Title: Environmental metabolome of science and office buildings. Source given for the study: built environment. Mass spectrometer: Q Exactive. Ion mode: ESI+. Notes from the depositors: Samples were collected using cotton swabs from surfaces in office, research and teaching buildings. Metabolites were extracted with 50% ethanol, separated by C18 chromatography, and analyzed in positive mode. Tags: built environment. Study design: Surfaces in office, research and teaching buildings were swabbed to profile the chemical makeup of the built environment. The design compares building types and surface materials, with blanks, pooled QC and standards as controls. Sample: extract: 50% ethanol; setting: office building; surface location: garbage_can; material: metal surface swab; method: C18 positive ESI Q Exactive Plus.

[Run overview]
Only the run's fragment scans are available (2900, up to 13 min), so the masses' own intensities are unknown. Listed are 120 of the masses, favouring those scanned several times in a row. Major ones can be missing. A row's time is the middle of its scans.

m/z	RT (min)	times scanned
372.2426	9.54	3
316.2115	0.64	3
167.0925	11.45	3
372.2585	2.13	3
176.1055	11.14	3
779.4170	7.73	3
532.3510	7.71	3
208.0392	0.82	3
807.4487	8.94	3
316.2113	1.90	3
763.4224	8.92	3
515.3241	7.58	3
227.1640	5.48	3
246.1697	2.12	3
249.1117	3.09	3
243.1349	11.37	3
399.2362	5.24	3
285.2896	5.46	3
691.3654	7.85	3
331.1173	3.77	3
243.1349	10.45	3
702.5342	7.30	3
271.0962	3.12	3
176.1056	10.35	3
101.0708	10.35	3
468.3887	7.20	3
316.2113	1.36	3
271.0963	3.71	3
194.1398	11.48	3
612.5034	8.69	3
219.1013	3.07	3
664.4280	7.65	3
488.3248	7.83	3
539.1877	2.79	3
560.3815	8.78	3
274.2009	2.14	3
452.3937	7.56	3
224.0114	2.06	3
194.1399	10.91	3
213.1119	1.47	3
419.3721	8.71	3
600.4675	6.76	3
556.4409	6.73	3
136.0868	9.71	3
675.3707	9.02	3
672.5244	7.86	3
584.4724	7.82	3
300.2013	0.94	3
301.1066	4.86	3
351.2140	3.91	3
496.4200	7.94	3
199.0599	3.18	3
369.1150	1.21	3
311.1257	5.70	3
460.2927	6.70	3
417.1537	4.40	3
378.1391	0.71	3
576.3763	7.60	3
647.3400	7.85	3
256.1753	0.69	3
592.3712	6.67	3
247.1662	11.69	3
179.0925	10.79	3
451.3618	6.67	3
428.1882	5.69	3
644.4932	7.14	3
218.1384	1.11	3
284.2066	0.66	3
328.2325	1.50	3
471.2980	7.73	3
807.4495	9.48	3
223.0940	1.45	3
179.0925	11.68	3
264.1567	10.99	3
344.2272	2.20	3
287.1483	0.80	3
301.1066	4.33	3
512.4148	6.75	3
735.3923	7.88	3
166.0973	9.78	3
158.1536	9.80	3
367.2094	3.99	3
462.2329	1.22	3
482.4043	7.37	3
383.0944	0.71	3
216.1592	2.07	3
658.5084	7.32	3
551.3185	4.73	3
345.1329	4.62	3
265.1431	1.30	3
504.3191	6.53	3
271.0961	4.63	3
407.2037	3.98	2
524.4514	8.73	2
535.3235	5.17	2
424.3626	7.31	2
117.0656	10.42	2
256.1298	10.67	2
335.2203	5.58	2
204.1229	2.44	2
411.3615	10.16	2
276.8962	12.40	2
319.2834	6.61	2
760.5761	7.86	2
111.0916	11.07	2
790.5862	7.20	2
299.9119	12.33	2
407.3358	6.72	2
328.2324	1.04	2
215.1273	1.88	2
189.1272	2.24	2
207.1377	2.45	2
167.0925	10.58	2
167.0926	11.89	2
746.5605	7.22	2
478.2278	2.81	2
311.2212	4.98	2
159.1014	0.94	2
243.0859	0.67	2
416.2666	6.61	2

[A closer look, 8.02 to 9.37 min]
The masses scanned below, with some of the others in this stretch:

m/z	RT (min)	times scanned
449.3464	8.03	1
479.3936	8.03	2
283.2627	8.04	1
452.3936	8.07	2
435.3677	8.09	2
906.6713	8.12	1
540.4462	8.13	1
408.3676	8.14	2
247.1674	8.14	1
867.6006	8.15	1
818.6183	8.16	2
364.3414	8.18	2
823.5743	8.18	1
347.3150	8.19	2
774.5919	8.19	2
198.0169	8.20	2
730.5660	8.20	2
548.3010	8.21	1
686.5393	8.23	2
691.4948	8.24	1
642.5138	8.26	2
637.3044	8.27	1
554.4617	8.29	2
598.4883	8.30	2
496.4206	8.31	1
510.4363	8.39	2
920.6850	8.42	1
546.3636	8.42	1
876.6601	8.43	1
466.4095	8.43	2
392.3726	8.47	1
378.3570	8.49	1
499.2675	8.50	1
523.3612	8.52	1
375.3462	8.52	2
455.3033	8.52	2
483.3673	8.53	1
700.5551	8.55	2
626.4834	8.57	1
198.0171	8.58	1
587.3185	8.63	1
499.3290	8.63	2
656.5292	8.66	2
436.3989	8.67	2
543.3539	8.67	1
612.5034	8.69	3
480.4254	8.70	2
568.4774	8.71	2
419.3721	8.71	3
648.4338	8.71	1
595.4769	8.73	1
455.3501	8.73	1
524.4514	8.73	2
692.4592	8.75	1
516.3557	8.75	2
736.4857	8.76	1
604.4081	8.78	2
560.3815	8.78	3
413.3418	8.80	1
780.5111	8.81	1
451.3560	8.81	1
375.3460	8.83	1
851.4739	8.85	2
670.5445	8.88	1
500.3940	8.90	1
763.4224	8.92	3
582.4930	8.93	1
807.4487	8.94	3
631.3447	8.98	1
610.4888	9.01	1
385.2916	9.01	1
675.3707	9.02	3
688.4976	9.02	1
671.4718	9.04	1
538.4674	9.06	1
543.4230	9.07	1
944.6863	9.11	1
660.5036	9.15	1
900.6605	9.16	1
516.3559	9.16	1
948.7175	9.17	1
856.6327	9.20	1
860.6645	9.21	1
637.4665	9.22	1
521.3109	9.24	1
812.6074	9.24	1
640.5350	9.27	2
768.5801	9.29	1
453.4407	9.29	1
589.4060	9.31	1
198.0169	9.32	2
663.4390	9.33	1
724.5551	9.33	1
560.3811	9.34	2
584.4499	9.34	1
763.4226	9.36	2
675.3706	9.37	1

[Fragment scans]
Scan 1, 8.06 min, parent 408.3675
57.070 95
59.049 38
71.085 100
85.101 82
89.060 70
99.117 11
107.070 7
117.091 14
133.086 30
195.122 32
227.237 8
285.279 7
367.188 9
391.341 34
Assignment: Fragment formulas: 85.101 C6H13+, 71.085 C5H11+, 57.070 C4H9+. [M+NH4]+ of C22H46O5; a weak lead is 2-[2-[2-(2-tetradecoxyethoxy)ethoxy]ethoxy]ethanol, CCCCCCCCCCCCCCOCCOCCOCCOCCO or something close to it. Class: Organooxygen compounds.
Candidates for C22H46O5 [M+NH4]+, with the chance of each: 2-[2-[2-(2-tetradecoxyethoxy)ethoxy]ethoxy]ethanol, CCCCCCCCCCCCCCOCCOCCOCCOCCO: 38% | 1-[2-[2-[2-(2-methoxyethoxy)ethoxy]ethoxy]ethoxy]tridecane, CCCCCCCCCCCCCOCCOCCOCCOCCOC: 4% | none of these: 58%

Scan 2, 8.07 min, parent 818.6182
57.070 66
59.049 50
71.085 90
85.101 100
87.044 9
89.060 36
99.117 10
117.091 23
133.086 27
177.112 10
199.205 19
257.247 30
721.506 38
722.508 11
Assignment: Assigned product ions: 85.101 C6H13+, 71.085 C5H11+, 57.070 C4H9+. Ion C41H88NO14+, likely [M+NH4]+ of C41H84O14; structure open. Class: Organooxygen compounds.
Candidates for C41H84O14 [M+NH4]+, with the chance of each: CCCCCCCCCCOCC(C)OCC(C)OCC(C)OCC(C)OCC(C)OCCOCCOCCOCCOCCOCCOCCOCCO (in silico): 21% | none of these: 79%

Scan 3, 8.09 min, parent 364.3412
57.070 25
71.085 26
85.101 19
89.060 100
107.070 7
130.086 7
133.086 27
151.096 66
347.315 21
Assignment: Assigned ions: 151.096 C6H15O4+, 71.085 C5H11+. [M+NH4]+ of C20H42O4; a weak lead is 2-[2-(2-tetradecoxyethoxy)ethoxy]ethanol, CCCCCCCCCCCCCCOCCOCCOCCO or something close to it. Class: Organooxygen compounds.

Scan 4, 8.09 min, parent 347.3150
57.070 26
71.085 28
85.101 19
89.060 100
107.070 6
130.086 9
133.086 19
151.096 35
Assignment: Comes out with scan 3, and the two masses fit one molecule, C20H42O4, as [M+NH4]+ there and [M+H]+ here. The ion is then C20H43O4+.

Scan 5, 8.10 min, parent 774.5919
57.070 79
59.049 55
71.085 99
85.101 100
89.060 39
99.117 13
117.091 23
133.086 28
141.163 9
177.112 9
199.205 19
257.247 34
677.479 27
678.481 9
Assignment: Fragments: 257.247 C16H33O2+, 89.060 C4H9O2+, 85.101 C6H13+, 71.085 C5H11+, 59.049 C3H7O+, 57.070 C4H9+. Ion C39H84NO13+, likely [M+NH4]+ of C39H80O13; structure open.
Candidates for C39H80O13 [M+NH4]+, with the chance of each: CCCCCCCCCCOCC(C)OCC(C)OCC(C)OCC(C)OCC(C)OCCOCCOCCOCCOCCOCCOCCO (in silico): 21% | none of these: 79%

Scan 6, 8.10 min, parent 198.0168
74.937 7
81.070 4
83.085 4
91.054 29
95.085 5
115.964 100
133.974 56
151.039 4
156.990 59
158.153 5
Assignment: No annotation.

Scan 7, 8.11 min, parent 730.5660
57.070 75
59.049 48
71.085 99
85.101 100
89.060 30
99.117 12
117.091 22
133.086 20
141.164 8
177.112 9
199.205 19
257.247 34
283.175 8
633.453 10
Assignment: Ion C37H80NO12+, likely [M+NH4]+ of C37H76O12; structure open. Class: Organooxygen compounds.
Candidates for C37H76O12 [M+NH4]+, with the chance of each: CCCCCCCCCCOCC(C)OCC(C)OCC(C)OCC(C)OCC(C)OCCOCCOCCOCCOCCOCCO (in silico): 21% | none of these: 79%

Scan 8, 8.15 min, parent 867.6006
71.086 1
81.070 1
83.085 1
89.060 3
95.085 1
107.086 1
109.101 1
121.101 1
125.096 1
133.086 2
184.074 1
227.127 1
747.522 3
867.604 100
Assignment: Ion C43H88NaO15+, likely [M+Na]+ of C43H88O15; structure open. Class: Organooxygen compounds. Another ion of the same compound would help confirm this.

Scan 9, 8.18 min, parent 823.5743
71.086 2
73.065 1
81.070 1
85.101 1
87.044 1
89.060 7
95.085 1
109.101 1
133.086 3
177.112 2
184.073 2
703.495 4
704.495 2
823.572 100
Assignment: Comes out with scan 2, and the two masses fit one molecule, C41H84O14, as [M+NH4]+ there and [M+Na]+ here. That would make the ion C41H84NaO14+.

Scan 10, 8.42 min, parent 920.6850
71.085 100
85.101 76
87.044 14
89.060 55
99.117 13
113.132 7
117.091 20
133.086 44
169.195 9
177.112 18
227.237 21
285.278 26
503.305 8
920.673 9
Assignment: Assigned product ions: 133.086 C6H13O3+, 89.060 C4H9O2+, 85.101 C6H13+, 71.085 C5H11+. Ion C46H98NO16+, likely [M+NH4]+ of C46H94O16; structure open. Class: Organooxygen compounds.
Candidates for C46H94O16 [M+NH4]+, with the chance of each: CCCCCCCCCCCCOCC(C)OCC(C)OCC(C)OCC(C)OCCOCCOCCOCCOCCOCCOCCOCCOCCOCCOCCO (in silico): 16% | none of these: 84%

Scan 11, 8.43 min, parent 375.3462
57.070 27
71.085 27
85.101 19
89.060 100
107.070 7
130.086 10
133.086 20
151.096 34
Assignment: Assigned ions: 151.096 C6H15O4+, 85.101 C6H13+, 71.085 C5H11+, 57.070 C4H9+. Composition C22H47O4+; not identified further. Class: Organooxygen compounds.

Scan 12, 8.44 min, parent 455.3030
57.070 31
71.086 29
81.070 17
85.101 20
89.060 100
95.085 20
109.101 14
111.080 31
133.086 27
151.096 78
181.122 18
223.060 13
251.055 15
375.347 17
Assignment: Assigned product ions: 151.096 C6H15O4+, 111.080 C7H11O+, 89.060 C4H9O2+, 57.070 C4H9+. Ion formula probably C22H47O7S+.
Candidates for C22H46O7S [M+H]+, with the chance of each: 2-[2-(2-hexadecoxyethoxy)ethoxy]ethyl hydrogen sulfate, CCCCCCCCCCCCCCCCOCCOCCOCCOS(=O)(=O)O: 38% | none of these: 62%

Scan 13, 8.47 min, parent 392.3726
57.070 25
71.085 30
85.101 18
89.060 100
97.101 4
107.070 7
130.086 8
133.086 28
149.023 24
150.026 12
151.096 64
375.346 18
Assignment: [M+NH4]+ of C22H46O4; a weak lead is 2-[2-(2-hexadecoxyethoxy)ethoxy]ethanol, CCCCCCCCCCCCCCCCOCCOCCOCCO or something close to it. Class: Organooxygen compounds.

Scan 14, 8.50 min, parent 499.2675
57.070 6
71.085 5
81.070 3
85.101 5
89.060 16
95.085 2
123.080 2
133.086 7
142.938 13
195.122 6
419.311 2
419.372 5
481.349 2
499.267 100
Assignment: Losses from the precursor: SO3 to 419.311. Low-mass fragments fit 133.086 C6H13O3+, 89.060 C4H9O2+, 85.101 C6H13+, 71.085 C5H11+, 57.070 C4H9+.

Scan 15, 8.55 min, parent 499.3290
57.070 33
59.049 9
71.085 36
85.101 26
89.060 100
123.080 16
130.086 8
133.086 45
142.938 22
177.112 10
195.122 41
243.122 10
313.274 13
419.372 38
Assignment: Fragments: 133.086 C6H13O3+, 89.060 C4H9O2+. [M+H]+ of C24H50O8S; a weak lead is CCCCCCCCCCCCCCCCOCCOCCOCCOCCOS(=O)(=O)O or something close to it. Class: Organic sulfuric acids and derivatives.

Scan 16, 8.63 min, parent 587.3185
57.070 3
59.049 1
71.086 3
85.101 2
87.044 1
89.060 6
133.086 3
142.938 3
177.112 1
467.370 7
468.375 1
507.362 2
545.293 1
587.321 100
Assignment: Ion formula probably C29H43N6O7+. The call may need more than this one scan.

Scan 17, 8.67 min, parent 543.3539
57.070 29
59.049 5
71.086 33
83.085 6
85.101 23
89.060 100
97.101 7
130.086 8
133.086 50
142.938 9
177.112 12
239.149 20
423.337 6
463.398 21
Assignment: Losses from the precursor: SO3 to 463.398. Low-mass fragments fit 133.086 C6H13O3+, 89.060 C4H9O2+, 85.101 C6H13+, 71.086 C5H11+, 57.070 C4H9+.

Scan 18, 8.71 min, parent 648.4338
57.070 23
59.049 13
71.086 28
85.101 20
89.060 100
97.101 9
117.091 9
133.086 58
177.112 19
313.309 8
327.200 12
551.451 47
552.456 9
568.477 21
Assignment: Peaks explained: 551.451 C30H63O8+, 133.086 C6H13O3+, 89.060 C4H9O2+. Ion C30H66NO11S+, likely [M+NH4]+ of C30H62O11S; structure open.
Candidates for C30H62O11S [M+NH4]+, with the chance of each: CCCCCCCCCCCCCCCCOCCOCCOCCOCCOCCOCCOCCOS(=O)(=O)O: 50% | none of these: 50%

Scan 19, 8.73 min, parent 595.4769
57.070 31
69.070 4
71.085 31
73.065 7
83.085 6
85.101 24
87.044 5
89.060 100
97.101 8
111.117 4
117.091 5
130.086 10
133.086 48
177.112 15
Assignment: Assigned ions: 97.101 C7H13+, 85.101 C6H13+, 71.085 C5H11+, 57.070 C4H9+. Composition C32H67O9+; not identified further. Class: Organooxygen compounds.

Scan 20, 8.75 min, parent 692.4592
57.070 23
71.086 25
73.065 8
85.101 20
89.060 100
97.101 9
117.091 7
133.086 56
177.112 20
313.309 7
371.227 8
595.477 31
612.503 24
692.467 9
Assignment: Losses from the precursor: SO3 to 612.503. Low-mass fragments fit 133.086 C6H13O3+, 89.060 C4H9O2+, 85.101 C6H13+, 71.086 C5H11+, 57.070 C4H9+.

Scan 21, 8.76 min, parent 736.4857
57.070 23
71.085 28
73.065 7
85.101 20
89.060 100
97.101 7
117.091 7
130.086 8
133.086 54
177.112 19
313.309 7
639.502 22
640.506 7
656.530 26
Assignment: Peaks explained: 133.086 C6H13O3+, 89.060 C4H9O2+, 71.085 C5H11+. [M+NH4]+ of C34H70O13S; a weak lead is CCCCCCCCCCCCCCCCOCCOCCOCCOCCOCCOCCOCCOCCOCCOS(=O)(=O)O or something close to it.

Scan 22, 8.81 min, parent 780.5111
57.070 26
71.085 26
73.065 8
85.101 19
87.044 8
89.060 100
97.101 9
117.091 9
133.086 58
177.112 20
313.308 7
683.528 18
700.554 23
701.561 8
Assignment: Peaks explained: 133.086 C6H13O3+, 89.060 C4H9O2+, 71.085 C5H11+. Ion formula probably C36H78NO14S+.
Candidates for C36H74O14S [M+NH4]+, with the chance of each: CCCCCCCCCCCCCCCCOCCOCCOCCOCCOCCOCCOCCOCCOCCOCCOS(=O)(=O)O: 49% | none of these: 51%

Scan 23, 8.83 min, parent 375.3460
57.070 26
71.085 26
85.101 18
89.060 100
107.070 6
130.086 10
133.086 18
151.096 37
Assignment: Peaks explained: 151.096 C6H15O4+, 57.070 C4H9+. [M+H]+ of C22H46O4; a weak lead is 2-[2-(2-hexadecoxyethoxy)ethoxy]ethanol, CCCCCCCCCCCCCCCCOCCOCCOCCO or something close to it. Class: Organooxygen compounds.

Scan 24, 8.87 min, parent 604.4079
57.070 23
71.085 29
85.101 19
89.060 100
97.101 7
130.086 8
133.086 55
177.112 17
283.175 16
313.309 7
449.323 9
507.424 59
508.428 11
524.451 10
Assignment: Peaks explained: 507.424 C28H59O7+, 133.086 C6H13O3+, 89.060 C4H9O2+, 85.101 C6H13+, 71.085 C5H11+, 57.070 C4H9+. [M+NH4]+ of C28H58O10S; a weak lead is CCCCCCCCCCCCCCCCOCCOCCOCCOCCOCCOCCOS(=O)(=O)O or something close to it. Class: Organic sulfuric acids and derivatives.

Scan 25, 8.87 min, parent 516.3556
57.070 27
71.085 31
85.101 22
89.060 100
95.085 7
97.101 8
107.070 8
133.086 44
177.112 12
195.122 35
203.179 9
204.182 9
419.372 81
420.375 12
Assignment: Fragments: 419.372 C24H51O5+, 195.122 C8H19O5+, 133.086 C6H13O3+, 89.060 C4H9O2+. [M+NH4]+ of C24H50O8S; a weak lead is CCCCCCCCCCCCCCCCOCCOCCOCCOCCOS(=O)(=O)O or something close to it.

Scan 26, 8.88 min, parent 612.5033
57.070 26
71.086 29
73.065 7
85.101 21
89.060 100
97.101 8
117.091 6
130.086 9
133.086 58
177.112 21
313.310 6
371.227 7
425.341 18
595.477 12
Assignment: Assigned product ions: 595.477 C32H67O9+, 97.101 C7H13+, 85.101 C6H13+, 73.065 C4H9O+, 71.086 C5H11+, 57.070 C4H9+. [M+NH4]+ of C32H66O9; a weak lead is CCCCCCCCCCCCCCCCOCCOCCOCCOCCOCCOCCOCCOCCO or something close to it. Class: Organooxygen compounds.

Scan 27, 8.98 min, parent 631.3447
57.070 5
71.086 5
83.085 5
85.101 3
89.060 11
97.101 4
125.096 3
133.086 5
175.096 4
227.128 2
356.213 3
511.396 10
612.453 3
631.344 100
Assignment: Low-mass fragments fit 133.086 C6H13O3+, 89.060 C4H9O2+, 83.085 C6H11+, 71.086 C5H11+, 57.070 C4H9+.

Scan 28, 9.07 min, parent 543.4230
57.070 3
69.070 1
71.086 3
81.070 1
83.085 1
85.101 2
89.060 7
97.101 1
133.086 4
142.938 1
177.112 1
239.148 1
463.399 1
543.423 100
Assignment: Ion formula probably C29H60NaO7+. Another ion of the same compound would help confirm this.

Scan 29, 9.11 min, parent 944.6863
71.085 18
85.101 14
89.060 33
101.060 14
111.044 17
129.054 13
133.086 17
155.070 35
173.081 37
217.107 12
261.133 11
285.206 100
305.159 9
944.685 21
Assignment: Low-mass fragments fit 173.081 C8H13O4+, 155.070 C8H11O3+, 111.044 C6H7O2+, 89.060 C4H9O2+, 71.085 C5H11+.

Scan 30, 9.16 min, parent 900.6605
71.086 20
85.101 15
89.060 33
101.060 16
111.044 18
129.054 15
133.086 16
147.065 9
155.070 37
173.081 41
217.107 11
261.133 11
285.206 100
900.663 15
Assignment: Low-mass fragments fit 173.081 C8H13O4+, 155.070 C8H11O3+, 111.044 C6H7O2+, 89.060 C4H9O2+, 71.086 C5H11+.

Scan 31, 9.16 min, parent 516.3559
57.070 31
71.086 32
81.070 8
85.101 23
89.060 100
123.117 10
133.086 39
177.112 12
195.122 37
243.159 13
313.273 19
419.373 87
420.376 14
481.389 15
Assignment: Fragments: 419.373 C24H51O5+, 195.122 C8H19O5+, 133.086 C6H13O3+, 89.060 C4H9O2+. [M+NH4]+ of C24H50O8S; a weak lead is CCCCCCCCCCCCCCCCOCCOCCOCCOCCOS(=O)(=O)O or something close to it.

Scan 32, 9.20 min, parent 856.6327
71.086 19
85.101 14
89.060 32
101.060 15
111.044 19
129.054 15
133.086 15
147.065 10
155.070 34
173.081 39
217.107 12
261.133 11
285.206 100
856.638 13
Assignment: Low-mass fragments fit 173.081 C8H13O4+, 155.070 C8H11O3+, 111.044 C6H7O2+, 89.060 C4H9O2+, 71.086 C5H11+.

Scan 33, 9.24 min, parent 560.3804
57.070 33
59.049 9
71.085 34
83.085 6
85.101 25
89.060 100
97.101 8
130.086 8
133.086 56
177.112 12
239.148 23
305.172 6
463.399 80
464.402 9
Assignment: Fragments: 463.399 C26H55O6+, 133.086 C6H13O3+, 89.060 C4H9O2+, 85.101 C6H13+, 71.085 C5H11+, 57.070 C4H9+. Ion C26H58NO9S+, likely [M+NH4]+ of C26H54O9S; structure open. Class: Organic sulfuric acids and derivatives.
Candidates for C26H54O9S [M+NH4]+, with the chance of each: CCCCCCCCCCCCCCCCOCCOCCOCCOCCOCCOS(=O)(=O)O: 49% | none of these: 51%

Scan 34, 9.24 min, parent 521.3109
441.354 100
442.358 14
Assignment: Appears at about the same time as scan 31, and together they fit one molecule, C24H50O8S, as [M+NH4]+ there and [M+Na]+ here. [M+Na]+ of C24H50O8S; a weak lead is CCCCCCCCCCCCCCCCOCCOCCOCCOCCOS(=O)(=O)O or something close to it. Another ion of the same compound would help confirm this.

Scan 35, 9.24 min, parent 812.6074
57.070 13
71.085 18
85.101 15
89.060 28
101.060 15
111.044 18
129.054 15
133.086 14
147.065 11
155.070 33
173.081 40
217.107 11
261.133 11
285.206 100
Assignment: Ion C42H86NO13+, likely [M+NH4]+ of C42H82O13; structure open. This scan alone may not settle the call.
Candidates for C42H82O13 [M+NH4]+, with the chance of each: CCCCCCCCCCCC(=O)OCCOCCOCCOCCOCCOCCOCCOCCOCCOCCOC(=O)CCCCCCCCC: 26% | CCCCCCCCCCCCCC(=O)OCCOCCOCCOCCOCCOCCOCCOCCOCCOCCOC(=O)CCCCCCC (in silico): 8% | none of these: 66%

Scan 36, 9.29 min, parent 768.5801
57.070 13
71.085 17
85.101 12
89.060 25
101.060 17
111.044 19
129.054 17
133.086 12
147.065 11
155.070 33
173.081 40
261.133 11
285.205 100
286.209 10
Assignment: Low-mass fragments fit 173.081 C8H13O4+, 155.070 C8H11O3+, 111.044 C6H7O2+, 89.060 C4H9O2+, 71.085 C5H11+.

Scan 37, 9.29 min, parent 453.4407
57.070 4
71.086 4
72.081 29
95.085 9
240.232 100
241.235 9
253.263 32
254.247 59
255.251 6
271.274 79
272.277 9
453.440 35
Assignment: Fragment formulas: 271.274 C16H35N2O+, 240.232 C15H30NO+. Ion C28H57N2O2+, likely [M+H]+ of C28H56N2O2; structure open. Class: Fatty Acyls.
Candidates for C28H56N2O2 [M+H]+, with the chance of each: CCCCCCCCCCCC(=O)NCCCN(C)C(=O)CCCCCCCCCCC (in silico): 15% | none of these: 85%

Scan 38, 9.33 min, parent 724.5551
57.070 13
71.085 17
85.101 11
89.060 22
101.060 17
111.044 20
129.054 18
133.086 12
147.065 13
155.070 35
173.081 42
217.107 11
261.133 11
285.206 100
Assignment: Ion formula probably C38H78NO11+.
Candidates for C38H74O11 [M+NH4]+, with the chance of each: CCCCCCCCCCCCCCCCCCOCCOCCOCCOCCOCCOCCOCCOC(=O)CCCCC(=O)O: 31% | none of these: 69%

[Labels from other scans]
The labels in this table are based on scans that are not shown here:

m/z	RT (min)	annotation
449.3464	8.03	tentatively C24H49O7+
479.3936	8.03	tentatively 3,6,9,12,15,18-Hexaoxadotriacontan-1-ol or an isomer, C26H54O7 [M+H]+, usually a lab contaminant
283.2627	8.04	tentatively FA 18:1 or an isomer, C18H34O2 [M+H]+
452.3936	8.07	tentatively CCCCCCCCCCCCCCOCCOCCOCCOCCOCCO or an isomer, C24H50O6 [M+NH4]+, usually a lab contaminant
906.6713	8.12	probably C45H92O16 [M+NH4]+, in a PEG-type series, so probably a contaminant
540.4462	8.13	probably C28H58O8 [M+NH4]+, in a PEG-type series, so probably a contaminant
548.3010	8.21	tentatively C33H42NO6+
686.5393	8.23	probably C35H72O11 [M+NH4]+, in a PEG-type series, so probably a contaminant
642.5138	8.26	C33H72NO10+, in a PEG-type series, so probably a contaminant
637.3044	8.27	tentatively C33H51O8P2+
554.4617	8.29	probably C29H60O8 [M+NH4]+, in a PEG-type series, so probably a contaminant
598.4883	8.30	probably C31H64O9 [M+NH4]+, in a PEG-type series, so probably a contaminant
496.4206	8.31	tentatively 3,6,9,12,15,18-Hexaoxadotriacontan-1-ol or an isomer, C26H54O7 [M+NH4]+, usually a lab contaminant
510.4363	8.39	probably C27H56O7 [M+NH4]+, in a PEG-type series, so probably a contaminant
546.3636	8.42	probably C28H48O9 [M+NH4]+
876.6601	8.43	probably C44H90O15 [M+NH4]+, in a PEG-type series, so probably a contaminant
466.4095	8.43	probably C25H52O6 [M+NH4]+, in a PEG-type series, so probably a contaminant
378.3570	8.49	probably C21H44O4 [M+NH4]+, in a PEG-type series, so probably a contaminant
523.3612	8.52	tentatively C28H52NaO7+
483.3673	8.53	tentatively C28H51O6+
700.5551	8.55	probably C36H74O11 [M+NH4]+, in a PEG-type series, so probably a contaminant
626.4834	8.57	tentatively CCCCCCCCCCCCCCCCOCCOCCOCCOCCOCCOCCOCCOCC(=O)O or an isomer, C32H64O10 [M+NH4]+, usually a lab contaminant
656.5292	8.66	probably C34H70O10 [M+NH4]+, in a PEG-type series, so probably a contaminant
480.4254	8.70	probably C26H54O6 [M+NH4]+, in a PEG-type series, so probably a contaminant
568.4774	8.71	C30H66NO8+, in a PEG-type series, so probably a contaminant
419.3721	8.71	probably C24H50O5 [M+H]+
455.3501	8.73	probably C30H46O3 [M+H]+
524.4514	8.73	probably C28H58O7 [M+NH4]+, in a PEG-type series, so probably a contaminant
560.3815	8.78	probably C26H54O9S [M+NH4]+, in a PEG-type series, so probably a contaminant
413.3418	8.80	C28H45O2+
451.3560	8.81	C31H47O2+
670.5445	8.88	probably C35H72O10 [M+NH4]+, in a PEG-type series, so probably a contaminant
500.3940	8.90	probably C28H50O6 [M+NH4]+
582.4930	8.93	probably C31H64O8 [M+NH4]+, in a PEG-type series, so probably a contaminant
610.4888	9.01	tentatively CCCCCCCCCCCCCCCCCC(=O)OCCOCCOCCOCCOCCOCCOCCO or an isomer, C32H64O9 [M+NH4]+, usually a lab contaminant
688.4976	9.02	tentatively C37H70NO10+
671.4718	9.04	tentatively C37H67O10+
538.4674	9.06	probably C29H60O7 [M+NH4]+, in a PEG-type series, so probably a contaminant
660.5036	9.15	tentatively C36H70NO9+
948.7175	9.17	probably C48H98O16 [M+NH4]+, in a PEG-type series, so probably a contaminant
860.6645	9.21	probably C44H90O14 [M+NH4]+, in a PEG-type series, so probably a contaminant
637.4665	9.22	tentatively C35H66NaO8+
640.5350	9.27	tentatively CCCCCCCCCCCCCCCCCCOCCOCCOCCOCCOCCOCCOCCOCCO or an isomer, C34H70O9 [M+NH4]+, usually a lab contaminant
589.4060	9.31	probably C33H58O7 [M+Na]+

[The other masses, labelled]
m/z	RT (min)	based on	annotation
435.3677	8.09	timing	probably [M+H]+ of the molecule that gives 452.3936 (tentatively CCCCCCCCCCCCCCOCCOCCOCCOCCOCCO or an isomer), usually a lab contaminant
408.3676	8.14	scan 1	tentatively 2-[2-[2-(2-tetradecoxyethoxy)ethoxy]ethoxy]ethanol or an isomer, C22H46O5 [M+NH4]+, usually a lab contaminant
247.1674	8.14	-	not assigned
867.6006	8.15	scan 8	probably C43H88O15 [M+Na]+
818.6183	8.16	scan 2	probably C41H84O14 [M+NH4]+, in a PEG-type series, so probably a contaminant
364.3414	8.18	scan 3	tentatively 2-[2-(2-tetradecoxyethoxy)ethoxy]ethanol or an isomer, C20H42O4 [M+NH4]+, usually a lab contaminant
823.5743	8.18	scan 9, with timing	probably [M+Na]+ of the molecule that gives 818.6183 (C41H84O14), in a PEG-type series, so probably a contaminant
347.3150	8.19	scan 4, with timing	probably [M+H]+ of the molecule that gives 364.3414 (tentatively 2-[2-(2-tetradecoxyethoxy)ethoxy]ethanol or an isomer), usually a lab contaminant
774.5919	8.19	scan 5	probably C39H80O13 [M+NH4]+, in a PEG-type series, so probably a contaminant
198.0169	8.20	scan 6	not assigned
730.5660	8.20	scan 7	probably C37H76O12 [M+NH4]+, in a PEG-type series, so probably a contaminant
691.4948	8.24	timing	probably [M+Na]+ of the molecule that gives 686.5393 (C35H72O11), in a PEG-type series, so probably a contaminant
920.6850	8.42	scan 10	probably C46H94O16 [M+NH4]+
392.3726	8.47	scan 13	tentatively 2-[2-(2-hexadecoxyethoxy)ethoxy]ethanol or an isomer, C22H46O4 [M+NH4]+, usually a lab contaminant
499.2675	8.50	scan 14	not assigned
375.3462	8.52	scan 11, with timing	probably [M+H]+ of the molecule that gives 392.3726 (tentatively 2-[2-(2-hexadecoxyethoxy)ethoxy]ethanol or an isomer), usually a lab contaminant
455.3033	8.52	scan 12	tentatively C22H47O7S+
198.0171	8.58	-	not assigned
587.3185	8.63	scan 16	tentatively C29H43N6O7+
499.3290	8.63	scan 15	tentatively CCCCCCCCCCCCCCCCOCCOCCOCCOCCOS(=O)(=O)O or an isomer, C24H50O8S [M+H]+, usually a lab contaminant
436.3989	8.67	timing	probably [M+NH4]+ of the molecule that gives 419.3721 (C24H50O5)
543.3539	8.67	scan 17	not assigned
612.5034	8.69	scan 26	tentatively CCCCCCCCCCCCCCCCOCCOCCOCCOCCOCCOCCOCCOCCO or an isomer, C32H66O9 [M+NH4]+, usually a lab contaminant
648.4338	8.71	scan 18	probably C30H62O11S [M+NH4]+, in a PEG-type series, so probably a contaminant
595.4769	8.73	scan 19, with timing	probably [M+H]+ of the molecule that gives 612.5034 (tentatively CCCCCCCCCCCCCCCCOCCOCCOCCOCCOCCOCCOCCOCCO or an isomer), usually a lab contaminant
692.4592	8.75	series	probably a PEG-type polymer or detergent, in a series with steps of C2H4O
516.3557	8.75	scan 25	tentatively CCCCCCCCCCCCCCCCOCCOCCOCCOCCOS(=O)(=O)O or an isomer, C24H50O8S [M+NH4]+, usually a lab contaminant
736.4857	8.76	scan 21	tentatively CCCCCCCCCCCCCCCCOCCOCCOCCOCCOCCOCCOCCOCCOCCOS(=O)(=O)O or an isomer, C34H70O13S [M+NH4]+, usually a lab contaminant
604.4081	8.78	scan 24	tentatively CCCCCCCCCCCCCCCCOCCOCCOCCOCCOCCOCCOS(=O)(=O)O or an isomer, C28H58O10S [M+NH4]+, usually a lab contaminant
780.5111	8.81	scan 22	tentatively C36H78NO14S+, in a PEG-type series, so probably a contaminant
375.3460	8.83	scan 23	tentatively 2-[2-(2-hexadecoxyethoxy)ethoxy]ethanol or an isomer, C22H46O4 [M+H]+, usually a lab contaminant
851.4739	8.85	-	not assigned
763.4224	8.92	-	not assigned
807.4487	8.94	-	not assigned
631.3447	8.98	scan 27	not assigned
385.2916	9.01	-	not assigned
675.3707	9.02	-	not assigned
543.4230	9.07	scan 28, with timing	probably [M+Na]+ of the molecule that gives 538.4674 (C29H60O7), in a PEG-type series, so probably a contaminant
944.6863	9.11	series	probably a PEG-type polymer or detergent, in a series with steps of C2H4O
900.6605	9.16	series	probably a PEG-type polymer or detergent, in a series with steps of C2H4O
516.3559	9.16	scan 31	tentatively CCCCCCCCCCCCCCCCOCCOCCOCCOCCOS(=O)(=O)O or an isomer, C24H50O8S [M+NH4]+, usually a lab contaminant
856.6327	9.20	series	probably a PEG-type polymer or detergent, in a series with steps of C2H4O
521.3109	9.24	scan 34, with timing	probably [M+Na]+ of the molecule that gives 516.3559 (tentatively CCCCCCCCCCCCCCCCOCCOCCOCCOCCOS(=O)(=O)O or an isomer), usually a lab contaminant
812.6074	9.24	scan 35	probably C42H82O13 [M+NH4]+, in a PEG-type series, so probably a contaminant
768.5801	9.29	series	probably a PEG-type polymer or detergent, in a series with steps of C2H4O
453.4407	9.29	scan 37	probably C28H56N2O2 [M+H]+
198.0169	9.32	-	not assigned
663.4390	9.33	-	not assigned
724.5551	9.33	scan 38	tentatively C38H78NO11+, in a PEG-type series, so probably a contaminant
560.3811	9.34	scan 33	probably C26H54O9S [M+NH4]+, in a PEG-type series, so probably a contaminant
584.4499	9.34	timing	probably [M+NH4]+ of the molecule that gives 589.4060 (C33H58O7)
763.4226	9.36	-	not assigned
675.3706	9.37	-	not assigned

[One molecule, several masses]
- At 8.07 min, 2 masses probably come from one molecule, tentatively CCCCCCCCCCCCCCOCCOCCOCCOCCOCCO or an isomer (C24H50O6), usually a lab contaminant: 452.3936 [M+NH4]+ and 435.3677 [M+H]+.
- At 8.16 min, 2 masses probably come from one molecule, C41H84O14, in a PEG-type series, so probably a contaminant: 818.6183 [M+NH4]+ and 823.5743 [M+Na]+.
- At 8.18 min, 2 masses probably come from one molecule, tentatively 2-[2-(2-tetradecoxyethoxy)ethoxy]ethanol or an isomer (C20H42O4), usually a lab contaminant: 364.3414 [M+NH4]+ and 347.3150 [M+H]+.
- At 8.23 min, 2 masses probably come from one molecule, C35H72O11, in a PEG-type series, so probably a contaminant: 686.5393 [M+NH4]+ and 691.4948 [M+Na]+.
- At 8.47 min, 2 masses probably come from one molecule, tentatively 2-[2-(2-hexadecoxyethoxy)ethoxy]ethanol or an isomer (C22H46O4), usually a lab contaminant: 392.3726 [M+NH4]+ and 375.3462 [M+H]+.
- At 8.69 min, 2 masses probably come from one molecule, tentatively CCCCCCCCCCCCCCCCOCCOCCOCCOCCOCCOCCOCCOCCO or an isomer (C32H66O9), usually a lab contaminant: 612.5034 [M+NH4]+ and 595.4769 [M+H]+.
- At 8.71 min, 2 masses probably come from one molecule, C24H50O5: 419.3721 [M+H]+ and 436.3989 [M+NH4]+.
- At 9.06 min, 2 masses probably come from one molecule, C29H60O7, in a PEG-type series, so probably a contaminant: 538.4674 [M+NH4]+ and 543.4230 [M+Na]+.
- At 9.16 min, 2 masses probably come from one molecule, tentatively CCCCCCCCCCCCCCCCOCCOCCOCCOCCOS(=O)(=O)O or an isomer (C24H50O8S), usually a lab contaminant: 516.3559 [M+NH4]+ and 521.3109 [M+Na]+.
- At 9.31 min, 2 masses probably come from one molecule, C33H58O7: 589.4060 [M+Na]+ and 584.4499 [M+NH4]+.